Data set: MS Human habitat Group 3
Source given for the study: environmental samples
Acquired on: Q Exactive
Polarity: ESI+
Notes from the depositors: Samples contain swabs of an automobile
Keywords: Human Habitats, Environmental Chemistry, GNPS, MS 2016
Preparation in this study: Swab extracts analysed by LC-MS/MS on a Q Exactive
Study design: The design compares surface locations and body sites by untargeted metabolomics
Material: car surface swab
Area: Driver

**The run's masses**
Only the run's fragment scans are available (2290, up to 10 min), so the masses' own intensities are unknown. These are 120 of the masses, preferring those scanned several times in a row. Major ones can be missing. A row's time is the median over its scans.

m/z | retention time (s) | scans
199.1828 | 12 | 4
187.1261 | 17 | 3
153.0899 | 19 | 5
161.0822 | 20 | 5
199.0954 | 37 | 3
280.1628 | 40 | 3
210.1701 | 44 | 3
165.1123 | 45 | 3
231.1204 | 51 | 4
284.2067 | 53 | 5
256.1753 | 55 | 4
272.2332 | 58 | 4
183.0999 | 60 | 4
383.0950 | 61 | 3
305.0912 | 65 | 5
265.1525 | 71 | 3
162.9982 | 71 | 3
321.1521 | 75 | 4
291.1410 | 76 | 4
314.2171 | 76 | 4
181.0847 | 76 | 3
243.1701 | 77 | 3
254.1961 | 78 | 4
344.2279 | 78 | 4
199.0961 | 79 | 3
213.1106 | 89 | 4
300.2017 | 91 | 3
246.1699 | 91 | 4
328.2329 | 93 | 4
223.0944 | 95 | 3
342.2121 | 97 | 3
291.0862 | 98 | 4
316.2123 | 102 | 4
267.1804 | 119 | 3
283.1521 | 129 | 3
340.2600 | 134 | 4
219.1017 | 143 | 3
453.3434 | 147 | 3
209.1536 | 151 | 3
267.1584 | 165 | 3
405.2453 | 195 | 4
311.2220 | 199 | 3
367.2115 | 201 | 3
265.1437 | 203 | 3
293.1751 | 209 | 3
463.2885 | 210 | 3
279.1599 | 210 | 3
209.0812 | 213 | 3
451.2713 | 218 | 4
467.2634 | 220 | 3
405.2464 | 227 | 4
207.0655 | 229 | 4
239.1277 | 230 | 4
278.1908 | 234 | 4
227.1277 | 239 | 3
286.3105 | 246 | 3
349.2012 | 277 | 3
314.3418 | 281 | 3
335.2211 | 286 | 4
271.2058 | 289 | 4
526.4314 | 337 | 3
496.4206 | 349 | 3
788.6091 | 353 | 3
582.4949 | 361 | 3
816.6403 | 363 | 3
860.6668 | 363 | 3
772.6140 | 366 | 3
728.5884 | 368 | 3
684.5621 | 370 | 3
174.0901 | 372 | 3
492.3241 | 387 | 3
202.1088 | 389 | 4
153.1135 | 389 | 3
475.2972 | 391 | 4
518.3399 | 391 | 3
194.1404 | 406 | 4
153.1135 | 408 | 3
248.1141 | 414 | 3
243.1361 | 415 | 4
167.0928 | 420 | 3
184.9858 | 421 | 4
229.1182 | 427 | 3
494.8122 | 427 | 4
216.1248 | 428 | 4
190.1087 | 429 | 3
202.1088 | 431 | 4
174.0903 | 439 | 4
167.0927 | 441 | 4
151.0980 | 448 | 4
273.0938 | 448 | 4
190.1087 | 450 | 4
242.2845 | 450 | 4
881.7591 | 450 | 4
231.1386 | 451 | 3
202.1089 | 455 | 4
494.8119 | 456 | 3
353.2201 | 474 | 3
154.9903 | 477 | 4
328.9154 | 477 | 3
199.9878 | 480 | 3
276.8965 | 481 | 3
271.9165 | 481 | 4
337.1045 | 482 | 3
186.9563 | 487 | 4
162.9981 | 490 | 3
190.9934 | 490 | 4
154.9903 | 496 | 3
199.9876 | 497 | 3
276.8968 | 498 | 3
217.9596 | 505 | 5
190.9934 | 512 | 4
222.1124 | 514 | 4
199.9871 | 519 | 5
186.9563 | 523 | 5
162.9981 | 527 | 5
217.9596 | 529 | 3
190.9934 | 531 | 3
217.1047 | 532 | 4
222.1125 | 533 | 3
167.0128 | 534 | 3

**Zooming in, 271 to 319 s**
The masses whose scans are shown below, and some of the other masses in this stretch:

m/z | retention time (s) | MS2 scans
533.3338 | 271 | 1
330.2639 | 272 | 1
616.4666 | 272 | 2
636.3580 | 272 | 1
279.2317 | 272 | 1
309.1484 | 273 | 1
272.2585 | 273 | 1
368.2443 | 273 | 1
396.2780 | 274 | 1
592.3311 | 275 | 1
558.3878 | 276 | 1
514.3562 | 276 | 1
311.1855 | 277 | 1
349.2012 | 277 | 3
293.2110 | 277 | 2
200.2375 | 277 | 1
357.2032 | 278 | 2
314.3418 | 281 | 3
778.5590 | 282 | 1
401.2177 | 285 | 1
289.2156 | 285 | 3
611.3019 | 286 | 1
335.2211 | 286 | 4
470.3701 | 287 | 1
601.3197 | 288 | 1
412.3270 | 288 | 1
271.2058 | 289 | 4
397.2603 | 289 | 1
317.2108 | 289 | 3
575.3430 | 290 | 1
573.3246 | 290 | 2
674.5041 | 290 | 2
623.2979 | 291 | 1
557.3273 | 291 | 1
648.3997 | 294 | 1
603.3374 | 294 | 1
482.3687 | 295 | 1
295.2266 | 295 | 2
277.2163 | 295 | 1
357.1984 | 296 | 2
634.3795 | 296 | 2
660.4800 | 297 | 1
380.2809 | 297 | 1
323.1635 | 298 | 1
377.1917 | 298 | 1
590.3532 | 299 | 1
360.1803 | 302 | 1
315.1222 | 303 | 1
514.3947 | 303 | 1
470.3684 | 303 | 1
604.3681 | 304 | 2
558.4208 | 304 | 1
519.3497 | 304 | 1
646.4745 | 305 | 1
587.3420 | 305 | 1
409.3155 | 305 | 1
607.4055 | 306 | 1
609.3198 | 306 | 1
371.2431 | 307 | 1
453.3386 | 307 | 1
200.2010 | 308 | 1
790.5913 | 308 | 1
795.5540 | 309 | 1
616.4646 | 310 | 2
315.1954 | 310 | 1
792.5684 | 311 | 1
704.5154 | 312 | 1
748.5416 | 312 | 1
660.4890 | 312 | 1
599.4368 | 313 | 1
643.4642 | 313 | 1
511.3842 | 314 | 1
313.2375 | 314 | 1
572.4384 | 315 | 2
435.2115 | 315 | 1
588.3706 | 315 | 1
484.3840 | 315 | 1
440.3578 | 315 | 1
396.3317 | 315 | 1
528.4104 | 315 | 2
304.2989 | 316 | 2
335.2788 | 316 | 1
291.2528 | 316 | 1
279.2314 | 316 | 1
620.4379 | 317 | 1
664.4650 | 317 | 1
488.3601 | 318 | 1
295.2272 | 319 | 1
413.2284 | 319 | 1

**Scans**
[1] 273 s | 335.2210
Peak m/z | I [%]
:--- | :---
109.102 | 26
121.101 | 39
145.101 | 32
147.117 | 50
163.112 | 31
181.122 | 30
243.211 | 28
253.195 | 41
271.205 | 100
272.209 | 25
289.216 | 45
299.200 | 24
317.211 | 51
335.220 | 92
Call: [M+H]+ of C20H30O4; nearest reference C=CC1(C)CC(O)C2(CCC3C(C)(C(=O)O)CCCC3(C)C2=O)C1, or a close isomer.
Fragment ions: 109.102 C8H13+ | 121.101 C9H13+ | 145.101 C11H13+ | 147.117 C11H15+ | 163.112 C11H15O+ | 243.211 C18H27+ loss of C2H4O4 | 253.195 C19H25+ | 271.205 C19H27O+ loss of CH2O2 + H2O | 289.216 C19H29O2+ loss of CH2O2 | 299.200 C20H27O2+ loss of 2 H2O | 317.211 C20H29O3+ loss of H2O | 335.220 C20H31O4+ (precursor)

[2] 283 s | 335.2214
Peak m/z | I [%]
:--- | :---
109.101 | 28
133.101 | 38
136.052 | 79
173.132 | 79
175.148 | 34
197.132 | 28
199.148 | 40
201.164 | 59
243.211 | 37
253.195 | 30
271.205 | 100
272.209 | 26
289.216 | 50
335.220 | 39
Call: Composition C20H31O4+; not identified further.
Fragment ions: 109.101 C8H13+ | 136.052 C8H8O2+• | 173.132 C13H17+ | 175.148 C13H19+ | 199.148 C15H19+ | 201.164 C15H21+ | 243.211 C18H27+ loss of C2H4O4 | 253.195 C19H25+ | 271.205 C19H27O+ loss of CH2O2 + H2O | 289.216 C19H29O2+ loss of CH2O2 | 335.220 C20H31O4+ (precursor)

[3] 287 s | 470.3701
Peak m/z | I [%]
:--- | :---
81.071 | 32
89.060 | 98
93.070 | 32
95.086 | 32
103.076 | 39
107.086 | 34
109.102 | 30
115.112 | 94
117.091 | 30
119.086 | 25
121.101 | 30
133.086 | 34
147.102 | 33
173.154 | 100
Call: Ion C23H52NO8+, likely [M+NH4]+ of C23H48O8; structure open.
Fragment ions: 81.071 C6H9+ | 89.060 C4H9O2+ | 93.070 C7H9+ | 95.086 C7H11+ | 103.076 C5H11O2+ | 107.086 C8H11+ | 109.102 C8H13+ | 115.112 C7H15O+ | 117.091 C6H13O2+ | 119.086 C9H11+ | 121.101 C9H13+ | 147.102 C7H15O3+ | 173.154 C10H21O2+

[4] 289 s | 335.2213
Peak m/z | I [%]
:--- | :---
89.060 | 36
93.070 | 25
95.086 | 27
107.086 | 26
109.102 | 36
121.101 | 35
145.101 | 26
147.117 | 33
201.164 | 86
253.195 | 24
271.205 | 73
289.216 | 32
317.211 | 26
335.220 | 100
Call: [M+H]+ of C20H30O4; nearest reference C=CC1(C)CC(O)C2(CCC3C(C)(C(=O)O)CCCC3(C)C2=O)C1, or a close isomer.
Fragment ions: 107.086 C8H11+ | 109.102 C8H13+ | 121.101 C9H13+ | 145.101 C11H13+ | 147.117 C11H15+ | 201.164 C15H21+ | 253.195 C19H25+ | 271.205 C19H27O+ loss of CH2O2 + H2O | 289.216 C19H29O2+ loss of CH2O2 | 317.211 C20H29O3+ loss of H2O | 335.220 C20H31O4+ (precursor)

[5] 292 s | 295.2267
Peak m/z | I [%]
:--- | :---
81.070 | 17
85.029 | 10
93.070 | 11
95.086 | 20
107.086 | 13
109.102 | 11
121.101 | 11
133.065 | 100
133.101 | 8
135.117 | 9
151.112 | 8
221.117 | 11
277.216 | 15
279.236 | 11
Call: Composition C18H31O3+; not identified further.
Fragment ions: 81.070 C6H9+ | 85.029 C4H5O2+ | 93.070 C7H9+ | 95.086 C7H11+ | 107.086 C8H11+ | 109.102 C8H13+ | 121.101 C9H13+ | 133.065 C9H9O+ | 135.117 C10H15+ | 151.112 C10H15O+ | 277.216 C18H29O2+ loss of H2O

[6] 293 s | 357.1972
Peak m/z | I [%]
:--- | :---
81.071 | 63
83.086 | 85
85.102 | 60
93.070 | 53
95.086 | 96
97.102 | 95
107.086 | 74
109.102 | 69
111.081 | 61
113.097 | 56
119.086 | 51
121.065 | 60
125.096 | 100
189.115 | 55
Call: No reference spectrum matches. Formula candidates: C24H25N2O+, score 0.18. Fragments with one fitting formula: 125.096 C8H13O+, 121.065 C8H9O+, 119.086 C9H11+, 113.097 C7H13O+, 111.081 C7H11O+, 109.102 C8H13+, 107.086 C8H11+, 97.102 C7H13+, 95.086 C7H11+, 93.070 C7H9+, 85.102 C6H13+, 83.086 C6H11+, 81.071 C6H9+.

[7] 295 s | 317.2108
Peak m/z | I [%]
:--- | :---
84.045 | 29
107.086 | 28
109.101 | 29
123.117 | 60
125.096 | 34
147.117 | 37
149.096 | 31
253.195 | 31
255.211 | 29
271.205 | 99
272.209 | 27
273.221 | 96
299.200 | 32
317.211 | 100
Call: Composition C20H29O3+; not identified further.
Fragment ions: 107.086 C8H11+ | 109.101 C8H13+ | 123.117 C9H15+ | 125.096 C8H13O+ | 147.117 C11H15+ | 149.096 C10H13O+ | 253.195 C19H25+ loss of CH2O2 + H2O | 255.211 C19H27+ loss of CH2O3 | 271.205 C19H27O+ loss of CH2O2 | 273.221 C19H29O+ loss of CO2 | 299.200 C20H27O2+ loss of H2O | 317.211 C20H29O3+ (precursor)

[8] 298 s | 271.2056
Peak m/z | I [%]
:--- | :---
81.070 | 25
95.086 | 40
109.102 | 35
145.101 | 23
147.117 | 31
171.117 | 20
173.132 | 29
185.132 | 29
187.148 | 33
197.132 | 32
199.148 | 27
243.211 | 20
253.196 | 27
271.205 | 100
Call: Composition C19H27O+; not identified further.
Fragment ions: 81.070 C6H9+ | 95.086 C7H11+ | 109.102 C8H13+ | 145.101 C11H13+ | 147.117 C11H15+ | 171.117 C13H15+ | 173.132 C13H17+ loss of C6H10O | 185.132 C14H17+ loss of C5H10O | 187.148 C14H19+ loss of C5H8O | 197.132 C15H17+ loss of C4H10O | 199.148 C15H19+ loss of C4H8O | 243.211 C18H27+ loss of CO | 253.196 C19H25+ loss of H2O | 271.205 C19H27O+ (precursor)

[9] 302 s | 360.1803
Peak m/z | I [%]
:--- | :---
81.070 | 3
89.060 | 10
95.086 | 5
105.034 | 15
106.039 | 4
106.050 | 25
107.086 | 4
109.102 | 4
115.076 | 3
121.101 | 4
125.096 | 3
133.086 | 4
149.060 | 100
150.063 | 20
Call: Composition C20H26NO5+; not identified further. A better scan would help confirm this.
Fragment ions: 95.086 C7H11+ | 105.034 C7H5O+ | 149.060 C9H9O2+

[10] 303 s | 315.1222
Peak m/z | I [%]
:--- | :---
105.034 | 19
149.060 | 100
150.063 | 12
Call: [M+H]+ of C18H18O5; best candidate, uncertain: Diethylene glycol dibenzoate, O=C(OCCOCCOC(=O)c1ccccc1)c1ccccc1.
Ranked candidates for C18H18O5 [M+H]+: Diethylene glycol dibenzoate, O=C(OCCOCCOC(=O)c1ccccc1)c1ccccc1: 0.54 | something else: 0.46
Fragment ions: 105.034 C7H5O+ | 149.060 C9H9O2+

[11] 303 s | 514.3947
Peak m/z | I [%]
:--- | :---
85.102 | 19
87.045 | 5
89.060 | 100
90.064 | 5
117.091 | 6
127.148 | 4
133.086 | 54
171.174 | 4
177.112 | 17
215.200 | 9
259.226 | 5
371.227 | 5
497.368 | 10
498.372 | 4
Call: [M+NH4]+ of C25H52O9; best candidate, uncertain: CCCCCCCCCOCCOCCOCCOCCOCCOCCOCCOCCO.
Ranked candidates for C25H52O9 [M+NH4]+: CCCCCCCCCOCCOCCOCCOCCOCCOCCOCCOCCO: 0.65 | something else: 0.35
Fragment ions: 85.102 C6H13+ | 87.045 C4H7O2+ | 89.060 C4H9O2+ | 117.091 C6H13O2+ | 127.148 C9H19+ | 171.174 C11H23O+ | 177.112 C8H17O4+ | 215.200 C13H27O2+ | 259.226 C15H31O3+ | 371.227 C16H35O9+ | 497.368 C25H53O9+ loss of NH3

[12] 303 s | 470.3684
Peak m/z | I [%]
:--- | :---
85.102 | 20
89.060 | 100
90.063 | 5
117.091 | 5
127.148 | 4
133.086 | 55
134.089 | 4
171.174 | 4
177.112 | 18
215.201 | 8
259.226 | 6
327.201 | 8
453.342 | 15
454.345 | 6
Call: [M+NH4]+ of C23H48O8; best candidate, uncertain: CCCCCCCCCOCCOCCOCCOCCOCCOCCOCCO. Class: Organooxygen compounds.
Ranked candidates for C23H48O8 [M+NH4]+: CCCCCCCCCOCCOCCOCCOCCOCCOCCOCCO: 0.62 | something else: 0.38
Fragment ions: 85.102 C6H13+ | 89.060 C4H9O2+ | 117.091 C6H13O2+ | 127.148 C9H19+ | 171.174 C11H23O+ | 177.112 C8H17O4+ | 215.201 C13H27O2+ | 327.201 C14H31O8+ | 453.342 C23H49O8+ loss of NH3

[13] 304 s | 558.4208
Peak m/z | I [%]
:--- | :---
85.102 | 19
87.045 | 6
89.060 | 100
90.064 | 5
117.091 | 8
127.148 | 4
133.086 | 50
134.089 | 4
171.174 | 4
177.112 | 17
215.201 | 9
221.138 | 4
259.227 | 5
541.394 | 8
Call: [M+NH4]+ of C27H56O10; best candidate, uncertain: CCCCCCCCCOCCOCCOCCOCCOCCOCCOCCOCCOCCO.
Ranked candidates for C27H56O10 [M+NH4]+: CCCCCCCCCOCCOCCOCCOCCOCCOCCOCCOCCOCCO: 0.70 | something else: 0.30
Fragment ions: 85.102 C6H13+ | 87.045 C4H7O2+ | 89.060 C4H9O2+ | 117.091 C6H13O2+ | 127.148 C9H19+ | 171.174 C11H23O+ | 177.112 C8H17O4+ | 215.201 C13H27O2+ | 259.227 C15H31O3+ | 541.394 C27H57O10+ loss of NH3

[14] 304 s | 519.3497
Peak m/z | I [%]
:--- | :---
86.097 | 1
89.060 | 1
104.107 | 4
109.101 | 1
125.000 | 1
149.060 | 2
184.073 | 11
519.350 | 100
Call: Elutes with scan 11, and the two masses fit one molecule, C25H52O9, as [M+NH4]+ there and [M+Na]+ here. Without that clue: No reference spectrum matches. Formula: undetermined. Fragments with one fitting formula: 104.107 C5H14NO+, 89.060 C4H9O2+, 86.097 C5H12N+.

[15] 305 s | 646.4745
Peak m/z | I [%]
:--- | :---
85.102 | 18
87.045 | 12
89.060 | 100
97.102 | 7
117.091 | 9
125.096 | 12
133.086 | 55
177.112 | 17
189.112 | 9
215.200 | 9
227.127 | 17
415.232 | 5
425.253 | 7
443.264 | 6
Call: [M+NH4]+ of C31H64O12; a weak lead is CCCCCCCCCOCCOCCOCCOCCOCCOCCOCCOCCOCCOCCOCCO or something close to it.
Ranked candidates for C31H64O12 [M+NH4]+: CCCCCCCCCOCCOCCOCCOCCOCCOCCOCCOCCOCCOCCOCCO: 0.36 | something else: 0.64
Fragment ions: 85.102 C6H13+ | 87.045 C4H7O2+ | 89.060 C4H9O2+ | 97.102 C7H13+ | 117.091 C6H13O2+ | 125.096 C8H13O+ | 177.112 C8H17O4+ | 189.112 C9H17O4+ | 215.200 C13H27O2+ | 227.127 C12H19O4+

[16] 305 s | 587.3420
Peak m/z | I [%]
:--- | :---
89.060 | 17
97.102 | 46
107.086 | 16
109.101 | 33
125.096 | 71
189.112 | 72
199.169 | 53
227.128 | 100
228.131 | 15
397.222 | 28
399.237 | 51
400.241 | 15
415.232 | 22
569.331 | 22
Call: Tentative composition C30H51O11+.
Fragment ions: 89.060 C4H9O2+ | 97.102 C7H13+ | 107.086 C8H11+ | 109.101 C8H13+ | 125.096 C8H13O+ | 189.112 C9H17O4+ | 199.169 C12H23O2+ | 227.128 C12H19O4+ | 397.222 C21H33O7+ | 399.237 C21H35O7+ | 415.232 C21H35O8+ | 569.331 C30H49O10+ loss of H2O

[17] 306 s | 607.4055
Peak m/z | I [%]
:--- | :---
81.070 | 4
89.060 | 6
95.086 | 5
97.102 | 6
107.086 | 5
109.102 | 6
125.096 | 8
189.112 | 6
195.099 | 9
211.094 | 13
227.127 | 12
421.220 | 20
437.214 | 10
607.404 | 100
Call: Ion C29H60NaO11+, likely [M+Na]+ of C29H60O11; structure open. This ion alone may not settle the call.
Fragment ions: 81.070 C6H9+ | 89.060 C4H9O2+ | 95.086 C7H11+ | 97.102 C7H13+ | 107.086 C8H11+ | 109.102 C8H13+ | 125.096 C8H13O+ | 189.112 C9H17O4+ | 227.127 C12H19O4+ | 607.404 C29H60NaO11+ (precursor)

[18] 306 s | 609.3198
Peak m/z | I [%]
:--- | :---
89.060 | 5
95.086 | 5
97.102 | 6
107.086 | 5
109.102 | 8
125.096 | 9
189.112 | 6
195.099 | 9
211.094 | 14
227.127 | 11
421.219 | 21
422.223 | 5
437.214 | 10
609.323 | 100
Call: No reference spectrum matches. Formula: undetermined. Fragments with one fitting formula: 125.096 C8H13O+, 109.102 C8H13+, 107.086 C8H11+, 97.102 C7H13+, 95.086 C7H11+, 89.060 C4H9O2+.

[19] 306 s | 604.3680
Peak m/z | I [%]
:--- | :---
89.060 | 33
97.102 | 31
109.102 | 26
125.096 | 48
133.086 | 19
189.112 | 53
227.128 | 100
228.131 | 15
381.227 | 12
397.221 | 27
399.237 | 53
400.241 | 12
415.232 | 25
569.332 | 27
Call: Tentative composition C30H54NO11+.
Fragment ions: 89.060 C4H9O2+ | 97.102 C7H13+ | 109.102 C8H13+ | 125.096 C8H13O+ | 189.112 C9H17O4+ | 227.128 C12H19O4+ | 381.227 C21H33O6+ | 397.221 C21H33O7+ | 399.237 C21H35O7+ | 415.232 C21H35O8+ | 569.332 C30H49O10+ loss of H2O + NH3

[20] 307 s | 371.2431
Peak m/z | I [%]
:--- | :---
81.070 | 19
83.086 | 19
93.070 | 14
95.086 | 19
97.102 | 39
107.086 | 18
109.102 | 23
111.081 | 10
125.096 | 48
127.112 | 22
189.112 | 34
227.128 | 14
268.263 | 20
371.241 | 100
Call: Ion C20H35O6+, likely [M+H]+ of C20H34O6; structure open.
Fragment ions: 81.070 C6H9+ | 83.086 C6H11+ | 93.070 C7H9+ | 95.086 C7H11+ | 97.102 C7H13+ | 107.086 C8H11+ | 109.102 C8H13+ | 111.081 C7H11O+ | 125.096 C8H13O+ | 127.112 C8H15O+ | 189.112 C9H17O4+ | 227.128 C12H19O4+ | 371.241 C20H35O6+ (precursor)

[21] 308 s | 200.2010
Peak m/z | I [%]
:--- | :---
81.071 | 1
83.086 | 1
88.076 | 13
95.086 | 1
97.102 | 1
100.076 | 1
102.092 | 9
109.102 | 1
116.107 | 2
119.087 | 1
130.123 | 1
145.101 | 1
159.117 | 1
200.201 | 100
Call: [M+H]+ of C12H25NO; probably Dodecanamide, CCCCCCCCCCCC(N)=O or a near isomer.
Fragment ions: 81.071 C6H9+ | 83.086 C6H11+ | 88.076 C4H10NO+ | 95.086 C7H11+ | 97.102 C7H13+ | 100.076 C5H10NO+ | 102.092 C5H12NO+ loss of C7H14 | 109.102 C8H13+ | 116.107 C6H14NO+ loss of C6H12 | 130.123 C7H16NO+ loss of C5H10 | 200.201 C12H26NO+ (precursor)

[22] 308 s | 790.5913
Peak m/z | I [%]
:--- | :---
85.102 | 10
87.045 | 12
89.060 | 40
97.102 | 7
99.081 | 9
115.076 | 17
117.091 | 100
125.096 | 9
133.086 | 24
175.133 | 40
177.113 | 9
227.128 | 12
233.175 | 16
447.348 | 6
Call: Tentative composition C39H84NO14+. The call may need more than this one scan.
Ranked candidates for C39H80O14 [M+NH4]+: CC(O)COC(C)COC(C)COC(C)COC(C)COC(C)COC(C)COC(C)COC(C)COC(C)COC(C)COC(C)COC(C)CO: 0.32 | something else: 0.68
Fragment ions: 85.102 C6H13+ | 87.045 C4H7O2+ | 89.060 C4H9O2+ | 97.102 C7H13+ | 99.081 C6H11O+ | 115.076 C6H11O2+ | 117.091 C6H13O2+ | 125.096 C8H13O+ | 175.133 C9H19O3+ | 177.113 C8H17O4+ | 227.128 C12H19O4+ | 233.175 C12H25O4+

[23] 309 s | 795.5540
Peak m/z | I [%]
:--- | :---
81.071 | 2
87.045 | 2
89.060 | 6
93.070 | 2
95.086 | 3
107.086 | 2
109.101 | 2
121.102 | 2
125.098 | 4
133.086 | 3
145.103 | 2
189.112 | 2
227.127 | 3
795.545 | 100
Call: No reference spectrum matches. Formula: undetermined. Fragments with one fitting formula: 121.102 C9H13+, 109.101 C8H13+, 107.086 C8H11+, 95.086 C7H11+, 93.070 C7H9+, 89.060 C4H9O2+, 87.045 C4H7O2+.

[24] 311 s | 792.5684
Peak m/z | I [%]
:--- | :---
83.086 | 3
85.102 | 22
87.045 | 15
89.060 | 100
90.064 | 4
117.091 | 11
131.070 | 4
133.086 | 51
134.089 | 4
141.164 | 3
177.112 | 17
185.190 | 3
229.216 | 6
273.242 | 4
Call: [M+NH4]+ of C38H78O15; a weak lead is CCCCCCCCCCOCCOCCOCCOCCOCCOCCOCCOCCOCCOCCOCCOCCOCCOCCO or something close to it.
Fragment ions: 85.102 C6H13+ | 87.045 C4H7O2+ | 89.060 C4H9O2+ | 117.091 C6H13O2+ | 131.070 C6H11O3+ | 177.112 C8H17O4+ | 229.216 C14H29O2+

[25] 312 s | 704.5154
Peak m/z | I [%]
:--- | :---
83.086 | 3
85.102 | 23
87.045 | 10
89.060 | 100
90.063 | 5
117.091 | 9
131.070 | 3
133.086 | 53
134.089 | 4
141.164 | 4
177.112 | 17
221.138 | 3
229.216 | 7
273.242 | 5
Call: [M+NH4]+ of C34H70O13; a weak lead is CCCCCCCCCCOCCOCCOCCOCCOCCOCCOCCOCCOCCOCCOCCOCCO or something close to it. Class: Organooxygen compounds.
Fragment ions: 85.102 C6H13+ | 87.045 C4H7O2+ | 89.060 C4H9O2+ | 117.091 C6H13O2+ | 177.112 C8H17O4+ | 229.216 C14H29O2+ | 273.242 C16H33O3+

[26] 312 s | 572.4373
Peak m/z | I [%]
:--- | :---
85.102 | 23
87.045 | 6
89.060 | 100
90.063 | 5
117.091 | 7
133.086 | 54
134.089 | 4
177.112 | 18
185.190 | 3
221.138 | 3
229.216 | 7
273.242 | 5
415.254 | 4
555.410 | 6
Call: [M+NH4]+ of C28H58O10; a weak lead is CCCCCCCCCCOCCOCCOCCOCCOCCOCCOCCOCCOCCO or something close to it.
Fragment ions: 85.102 C6H13+ | 87.045 C4H7O2+ | 89.060 C4H9O2+ | 117.091 C6H13O2+ | 177.112 C8H17O4+ | 229.216 C14H29O2+ | 273.242 C16H33O3+ | 555.410 C28H59O10+ loss of NH3

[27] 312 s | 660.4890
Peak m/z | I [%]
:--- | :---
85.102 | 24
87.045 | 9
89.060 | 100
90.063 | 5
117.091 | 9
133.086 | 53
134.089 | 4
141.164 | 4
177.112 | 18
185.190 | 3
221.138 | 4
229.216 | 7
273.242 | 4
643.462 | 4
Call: [M+NH4]+ of C32H66O12; a weak lead is CCCCCCCCCCOCCOCCOCCOCCOCCOCCOCCOCCOCCOCCOCCO or something close to it.
Fragment ions: 85.102 C6H13+ | 87.045 C4H7O2+ | 89.060 C4H9O2+ | 117.091 C6H13O2+ | 177.112 C8H17O4+ | 229.216 C14H29O2+ | 273.242 C16H33O3+

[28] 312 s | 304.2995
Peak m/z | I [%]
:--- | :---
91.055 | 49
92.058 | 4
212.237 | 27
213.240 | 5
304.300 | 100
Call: [M]+ of C21H38N: Benzododecinium, CCCCCCCCCCCC[N+](C)(C)Cc1ccccc1, or an isomer much like it.
Fragment ions: 91.055 C7H7+ | 212.237 C14H30N+ loss of C7H8 | 304.300 C21H38N+ (precursor)

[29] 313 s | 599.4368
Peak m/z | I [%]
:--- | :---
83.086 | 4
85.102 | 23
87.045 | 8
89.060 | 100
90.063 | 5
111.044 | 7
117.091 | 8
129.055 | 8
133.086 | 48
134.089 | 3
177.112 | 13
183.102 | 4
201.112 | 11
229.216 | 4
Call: [M+H]+ of C30H62O11; a weak lead is CCCCCCCCCCOCCOCCOCCOCCOCCOCCOCCOCCOCCOCCO or something close to it. Class: Organooxygen compounds.
Fragment ions: 85.102 C6H13+ | 87.045 C4H7O2+ | 89.060 C4H9O2+ | 111.044 C6H7O2+ | 117.091 C6H13O2+ | 129.055 C6H9O3+ | 177.112 C8H17O4+ | 183.102 C10H15O3+ | 201.112 C10H17O4+

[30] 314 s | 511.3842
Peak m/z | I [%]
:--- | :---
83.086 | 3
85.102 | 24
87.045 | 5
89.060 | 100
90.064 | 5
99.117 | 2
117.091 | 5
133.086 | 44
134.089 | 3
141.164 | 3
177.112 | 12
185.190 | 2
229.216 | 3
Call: [M+H]+ of C26H54O9; a weak lead is CCCCCCCCCCOCCOCCOCCOCCOCCOCCOCCOCCO or something close to it.
Fragment ions: 85.102 C6H13+ | 87.045 C4H7O2+ | 89.060 C4H9O2+ | 117.091 C6H13O2+ | 177.112 C8H17O4+

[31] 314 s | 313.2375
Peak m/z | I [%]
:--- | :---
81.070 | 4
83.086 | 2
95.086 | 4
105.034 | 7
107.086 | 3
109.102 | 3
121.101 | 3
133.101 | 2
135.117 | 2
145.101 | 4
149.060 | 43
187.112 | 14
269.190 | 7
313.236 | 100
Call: Tentative composition C18H33O4+. This ion alone may not settle the call.
Fragment ions: 81.070 C6H9+ | 83.086 C6H11+ | 95.086 C7H11+ | 105.034 C7H5O+ | 107.086 C8H11+ | 109.102 C8H13+ | 121.101 C9H13+ | 135.117 C10H15+ | 145.101 C11H13+ | 149.060 C9H9O2+ | 313.236 C18H33O4+ (precursor)

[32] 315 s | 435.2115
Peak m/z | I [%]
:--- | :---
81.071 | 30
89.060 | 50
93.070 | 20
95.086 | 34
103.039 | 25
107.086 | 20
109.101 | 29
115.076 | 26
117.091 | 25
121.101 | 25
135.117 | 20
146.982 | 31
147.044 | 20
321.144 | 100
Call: Ion C18H37NaO8P+, likely [M+Na]+ of C18H37O8P; structure open. Class: Organic phosphoric acids and derivatives. A better scan would help confirm this.
Ranked candidates for C18H37O8P [M+Na]+: bis(2-butoxyethyl) 2-(4-oxobutoxy)ethyl phosphate, CCCCOCCOP(=O)(OCCOCCCC)OCCOCCCC=O: 0.09 | CCCCOCCOP(=O)(OCCOCCCC)OCCOC(=O)CCC (in silico): 0.07 | something else: 0.84
Fragment ions: 81.071 C6H9+ | 89.060 C4H9O2+ | 93.070 C7H9+ | 95.086 C7H11+ | 103.039 C4H7O3+ | 107.086 C8H11+ | 109.101 C8H13+ | 115.076 C6H11O2+ | 117.091 C6H13O2+ | 121.101 C9H13+ | 135.117 C10H15+ | 146.982 C2H5NaO4P+ | 147.044 C9H7O2+ | 321.144 C12H27NaO6P+

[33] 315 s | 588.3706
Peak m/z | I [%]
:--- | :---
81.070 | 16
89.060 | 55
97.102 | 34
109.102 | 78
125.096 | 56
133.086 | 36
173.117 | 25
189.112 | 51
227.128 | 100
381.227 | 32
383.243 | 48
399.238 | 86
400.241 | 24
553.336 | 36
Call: Tentative composition C30H54NO10+.
Fragment ions: 81.070 C6H9+ | 89.060 C4H9O2+ | 97.102 C7H13+ | 109.102 C8H13+ | 125.096 C8H13O+ | 173.117 C9H17O3+ | 189.112 C9H17O4+ | 227.128 C12H19O4+ | 381.227 C21H33O6+ | 383.243 C21H35O6+ | 399.238 C21H35O7+ | 553.336 C30H49O9+ loss of H2O + NH3

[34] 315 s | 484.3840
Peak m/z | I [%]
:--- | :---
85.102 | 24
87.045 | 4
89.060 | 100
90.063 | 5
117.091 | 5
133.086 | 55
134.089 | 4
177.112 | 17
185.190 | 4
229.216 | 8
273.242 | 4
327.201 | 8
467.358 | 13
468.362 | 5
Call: [M+NH4]+ of C24H50O8; a weak lead is CCCCCCCCCCOCCOCCOCCOCCOCCOCCOCCO or something close to it.
Fragment ions: 85.102 C6H13+ | 89.060 C4H9O2+ | 117.091 C6H13O2+ | 177.112 C8H17O4+ | 229.216 C14H29O2+ | 327.201 C14H31O8+ | 467.358 C24H51O8+ loss of NH3

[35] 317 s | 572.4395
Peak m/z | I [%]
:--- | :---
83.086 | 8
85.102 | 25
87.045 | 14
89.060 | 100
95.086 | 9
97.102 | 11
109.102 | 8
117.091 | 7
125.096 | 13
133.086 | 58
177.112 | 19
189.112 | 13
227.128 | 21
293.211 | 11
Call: Ion C28H62NO10+, likely [M+NH4]+ of C28H58O10; structure open.
Ranked candidates for C28H58O10 [M+NH4]+: CCCCCCCCCCOCCOCCOCCOCCOCCOCCOCCOCCOCCO: 0.46 | CC(C)CCCCCCCOCCOCCOCCOCCOCCOCCOCCOCCOCCO: 0.05 | something else: 0.49
Fragment ions: 83.086 C6H11+ | 85.102 C6H13+ | 87.045 C4H7O2+ | 89.060 C4H9O2+ | 95.086 C7H11+ | 97.102 C7H13+ | 109.102 C8H13+ | 117.091 C6H13O2+ | 125.096 C8H13O+ | 177.112 C8H17O4+ | 189.112 C9H17O4+ | 227.128 C12H19O4+ | 293.211 C18H29O3+

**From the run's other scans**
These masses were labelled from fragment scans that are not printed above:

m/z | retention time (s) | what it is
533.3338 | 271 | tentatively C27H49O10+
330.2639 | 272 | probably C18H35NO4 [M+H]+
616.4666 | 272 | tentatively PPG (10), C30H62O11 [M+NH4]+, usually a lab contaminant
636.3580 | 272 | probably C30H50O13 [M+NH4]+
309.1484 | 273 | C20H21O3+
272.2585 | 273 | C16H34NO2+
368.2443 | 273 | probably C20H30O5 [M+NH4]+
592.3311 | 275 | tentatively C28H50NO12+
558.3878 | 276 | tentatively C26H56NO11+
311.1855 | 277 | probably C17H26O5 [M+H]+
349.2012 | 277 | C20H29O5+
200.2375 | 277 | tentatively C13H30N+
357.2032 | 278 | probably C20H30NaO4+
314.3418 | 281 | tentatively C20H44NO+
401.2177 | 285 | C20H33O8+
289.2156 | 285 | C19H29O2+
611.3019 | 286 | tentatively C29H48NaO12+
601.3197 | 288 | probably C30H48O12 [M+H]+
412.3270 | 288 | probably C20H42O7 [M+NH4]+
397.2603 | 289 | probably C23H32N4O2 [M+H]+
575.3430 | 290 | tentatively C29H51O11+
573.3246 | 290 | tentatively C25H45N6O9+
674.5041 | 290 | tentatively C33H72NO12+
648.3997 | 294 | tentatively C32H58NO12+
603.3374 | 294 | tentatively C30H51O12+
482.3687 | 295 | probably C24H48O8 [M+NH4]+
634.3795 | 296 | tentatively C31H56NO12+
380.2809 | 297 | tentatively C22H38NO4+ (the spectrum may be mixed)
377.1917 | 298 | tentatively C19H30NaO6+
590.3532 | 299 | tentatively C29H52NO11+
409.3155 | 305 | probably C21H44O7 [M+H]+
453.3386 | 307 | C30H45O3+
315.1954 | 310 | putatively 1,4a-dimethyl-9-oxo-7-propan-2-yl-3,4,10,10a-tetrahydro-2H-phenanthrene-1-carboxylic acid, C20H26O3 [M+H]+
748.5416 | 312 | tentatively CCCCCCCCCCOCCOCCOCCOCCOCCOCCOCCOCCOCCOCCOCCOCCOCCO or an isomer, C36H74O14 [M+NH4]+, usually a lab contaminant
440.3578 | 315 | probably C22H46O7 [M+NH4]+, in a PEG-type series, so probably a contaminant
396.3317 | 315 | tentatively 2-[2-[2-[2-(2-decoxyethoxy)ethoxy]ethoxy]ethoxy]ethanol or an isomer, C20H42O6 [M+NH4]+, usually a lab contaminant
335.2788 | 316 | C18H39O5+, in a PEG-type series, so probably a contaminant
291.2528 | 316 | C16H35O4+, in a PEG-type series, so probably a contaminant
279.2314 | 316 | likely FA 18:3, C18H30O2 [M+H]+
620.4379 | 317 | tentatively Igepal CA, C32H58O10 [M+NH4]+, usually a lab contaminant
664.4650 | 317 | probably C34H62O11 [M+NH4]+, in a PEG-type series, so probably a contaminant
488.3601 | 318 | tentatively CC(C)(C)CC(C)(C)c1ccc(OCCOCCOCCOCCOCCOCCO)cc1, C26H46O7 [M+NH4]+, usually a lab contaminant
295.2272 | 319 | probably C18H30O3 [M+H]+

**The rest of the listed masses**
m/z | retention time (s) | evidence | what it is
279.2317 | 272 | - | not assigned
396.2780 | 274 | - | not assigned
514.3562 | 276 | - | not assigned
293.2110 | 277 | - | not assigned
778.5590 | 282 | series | likely an ethoxylated polymer, in a series with steps of C2H4O
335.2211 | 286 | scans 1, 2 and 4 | tentatively C=CC1(C)CC(O)C2(CCC3C(C)(C(=O)O)CCCC3(C)C2=O)C1 or an isomer, C20H30O4 [M+H]+
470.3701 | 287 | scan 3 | probably C23H48O8 [M+NH4]+, in a PEG-type series, so probably a contaminant
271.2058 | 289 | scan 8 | C19H27O+
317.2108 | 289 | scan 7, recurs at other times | C20H29O3+ (perhaps background, or a peak's tail)
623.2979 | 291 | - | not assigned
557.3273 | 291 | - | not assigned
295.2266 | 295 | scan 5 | C18H31O3+
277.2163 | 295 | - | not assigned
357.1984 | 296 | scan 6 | not assigned
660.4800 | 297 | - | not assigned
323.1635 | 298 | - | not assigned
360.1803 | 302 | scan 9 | probably C20H26NO5+
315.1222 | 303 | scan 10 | tentatively Diethylene glycol dibenzoate, C18H18O5 [M+H]+, usually a lab contaminant
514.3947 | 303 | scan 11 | tentatively CCCCCCCCCOCCOCCOCCOCCOCCOCCOCCOCCO, C25H52O9 [M+NH4]+, usually a lab contaminant
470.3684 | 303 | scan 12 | tentatively CCCCCCCCCOCCOCCOCCOCCOCCOCCOCCO, C23H48O8 [M+NH4]+, usually a lab contaminant
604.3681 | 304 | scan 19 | tentatively C30H54NO11+
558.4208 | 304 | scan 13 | tentatively CCCCCCCCCOCCOCCOCCOCCOCCOCCOCCOCCOCCO, C27H56O10 [M+NH4]+, usually a lab contaminant
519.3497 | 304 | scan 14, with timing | probably [M+Na]+ of the molecule that gives 514.3947 (tentatively CCCCCCCCCOCCOCCOCCOCCOCCOCCOCCOCCO), usually a lab contaminant
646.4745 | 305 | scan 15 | tentatively CCCCCCCCCOCCOCCOCCOCCOCCOCCOCCOCCOCCOCCOCCO or an isomer, C31H64O12 [M+NH4]+, usually a lab contaminant
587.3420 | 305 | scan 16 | tentatively C30H51O11+
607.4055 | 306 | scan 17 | probably C29H60O11 [M+Na]+
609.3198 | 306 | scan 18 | not assigned
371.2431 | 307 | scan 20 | probably C20H34O6 [M+H]+
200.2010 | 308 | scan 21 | likely Dodecanamide or an isomer, C12H25NO [M+H]+, usually a lab contaminant
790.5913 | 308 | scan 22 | tentatively C39H84NO14+
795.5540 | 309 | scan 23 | not assigned
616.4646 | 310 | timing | probably [M+NH4]+ of the molecule that gives 599.4368 (tentatively CCCCCCCCCCOCCOCCOCCOCCOCCOCCOCCOCCOCCOCCO or an isomer), usually a lab contaminant
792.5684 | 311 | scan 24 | tentatively CCCCCCCCCCOCCOCCOCCOCCOCCOCCOCCOCCOCCOCCOCCOCCOCCOCCO or an isomer, C38H78O15 [M+NH4]+, usually a lab contaminant
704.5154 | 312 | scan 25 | tentatively CCCCCCCCCCOCCOCCOCCOCCOCCOCCOCCOCCOCCOCCOCCOCCO or an isomer, C34H70O13 [M+NH4]+, usually a lab contaminant
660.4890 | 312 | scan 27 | tentatively CCCCCCCCCCOCCOCCOCCOCCOCCOCCOCCOCCOCCOCCOCCO or an isomer, C32H66O12 [M+NH4]+, usually a lab contaminant
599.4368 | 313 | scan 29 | tentatively CCCCCCCCCCOCCOCCOCCOCCOCCOCCOCCOCCOCCOCCO or an isomer, C30H62O11 [M+H]+, usually a lab contaminant
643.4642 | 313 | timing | probably [M+H]+ of the molecule that gives 660.4890 (tentatively CCCCCCCCCCOCCOCCOCCOCCOCCOCCOCCOCCOCCOCCOCCO or an isomer), usually a lab contaminant
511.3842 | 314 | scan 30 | tentatively CCCCCCCCCCOCCOCCOCCOCCOCCOCCOCCOCCO or an isomer, C26H54O9 [M+H]+, usually a lab contaminant
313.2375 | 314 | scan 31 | tentatively C18H33O4+
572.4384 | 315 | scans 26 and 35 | tentatively CCCCCCCCCCOCCOCCOCCOCCOCCOCCOCCOCCOCCO or an isomer, C28H58O10 [M+NH4]+, usually a lab contaminant
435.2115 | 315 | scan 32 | probably C18H37O8P [M+Na]+
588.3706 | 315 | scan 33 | tentatively C30H54NO10+
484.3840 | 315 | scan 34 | tentatively CCCCCCCCCCOCCOCCOCCOCCOCCOCCOCCO or an isomer, C24H50O8 [M+NH4]+, usually a lab contaminant
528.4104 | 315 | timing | probably [M+NH4]+ of the molecule that gives 511.3842 (tentatively CCCCCCCCCCOCCOCCOCCOCCOCCOCCOCCOCCO or an isomer), usually a lab contaminant
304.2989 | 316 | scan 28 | Benzododecinium or an isomer, C21H38N [M]+, usually a lab contaminant
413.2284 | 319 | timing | probably [M+H]+ of the molecule that gives 435.2115 (C18H37O8P)

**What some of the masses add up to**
- At 303 s, 2 masses probably come from one molecule, tentatively CCCCCCCCCOCCOCCOCCOCCOCCOCCOCCOCCO (C25H52O9), usually a lab contaminant: 514.3947 [M+NH4]+ and 519.3497 [M+Na]+.
- At 312 s, 2 masses probably come from one molecule, tentatively CCCCCCCCCCOCCOCCOCCOCCOCCOCCOCCOCCOCCOCCOCCO or an isomer (C32H66O12), usually a lab contaminant: 660.4890 [M+NH4]+ and 643.4642 [M+H]+.
- At 313 s, 2 masses probably come from one molecule, tentatively CCCCCCCCCCOCCOCCOCCOCCOCCOCCOCCOCCOCCOCCO or an isomer (C30H62O11), usually a lab contaminant: 599.4368 [M+H]+ and 616.4646 [M+NH4]+.
- At 314 s, 2 masses probably come from one molecule, tentatively CCCCCCCCCCOCCOCCOCCOCCOCCOCCOCCOCCO or an isomer (C26H54O9), usually a lab contaminant: 511.3842 [M+H]+ and 528.4104 [M+NH4]+.
- At 315 s, 2 masses probably come from one molecule, C18H37O8P: 435.2115 [M+Na]+ and 413.2284 [M+H]+.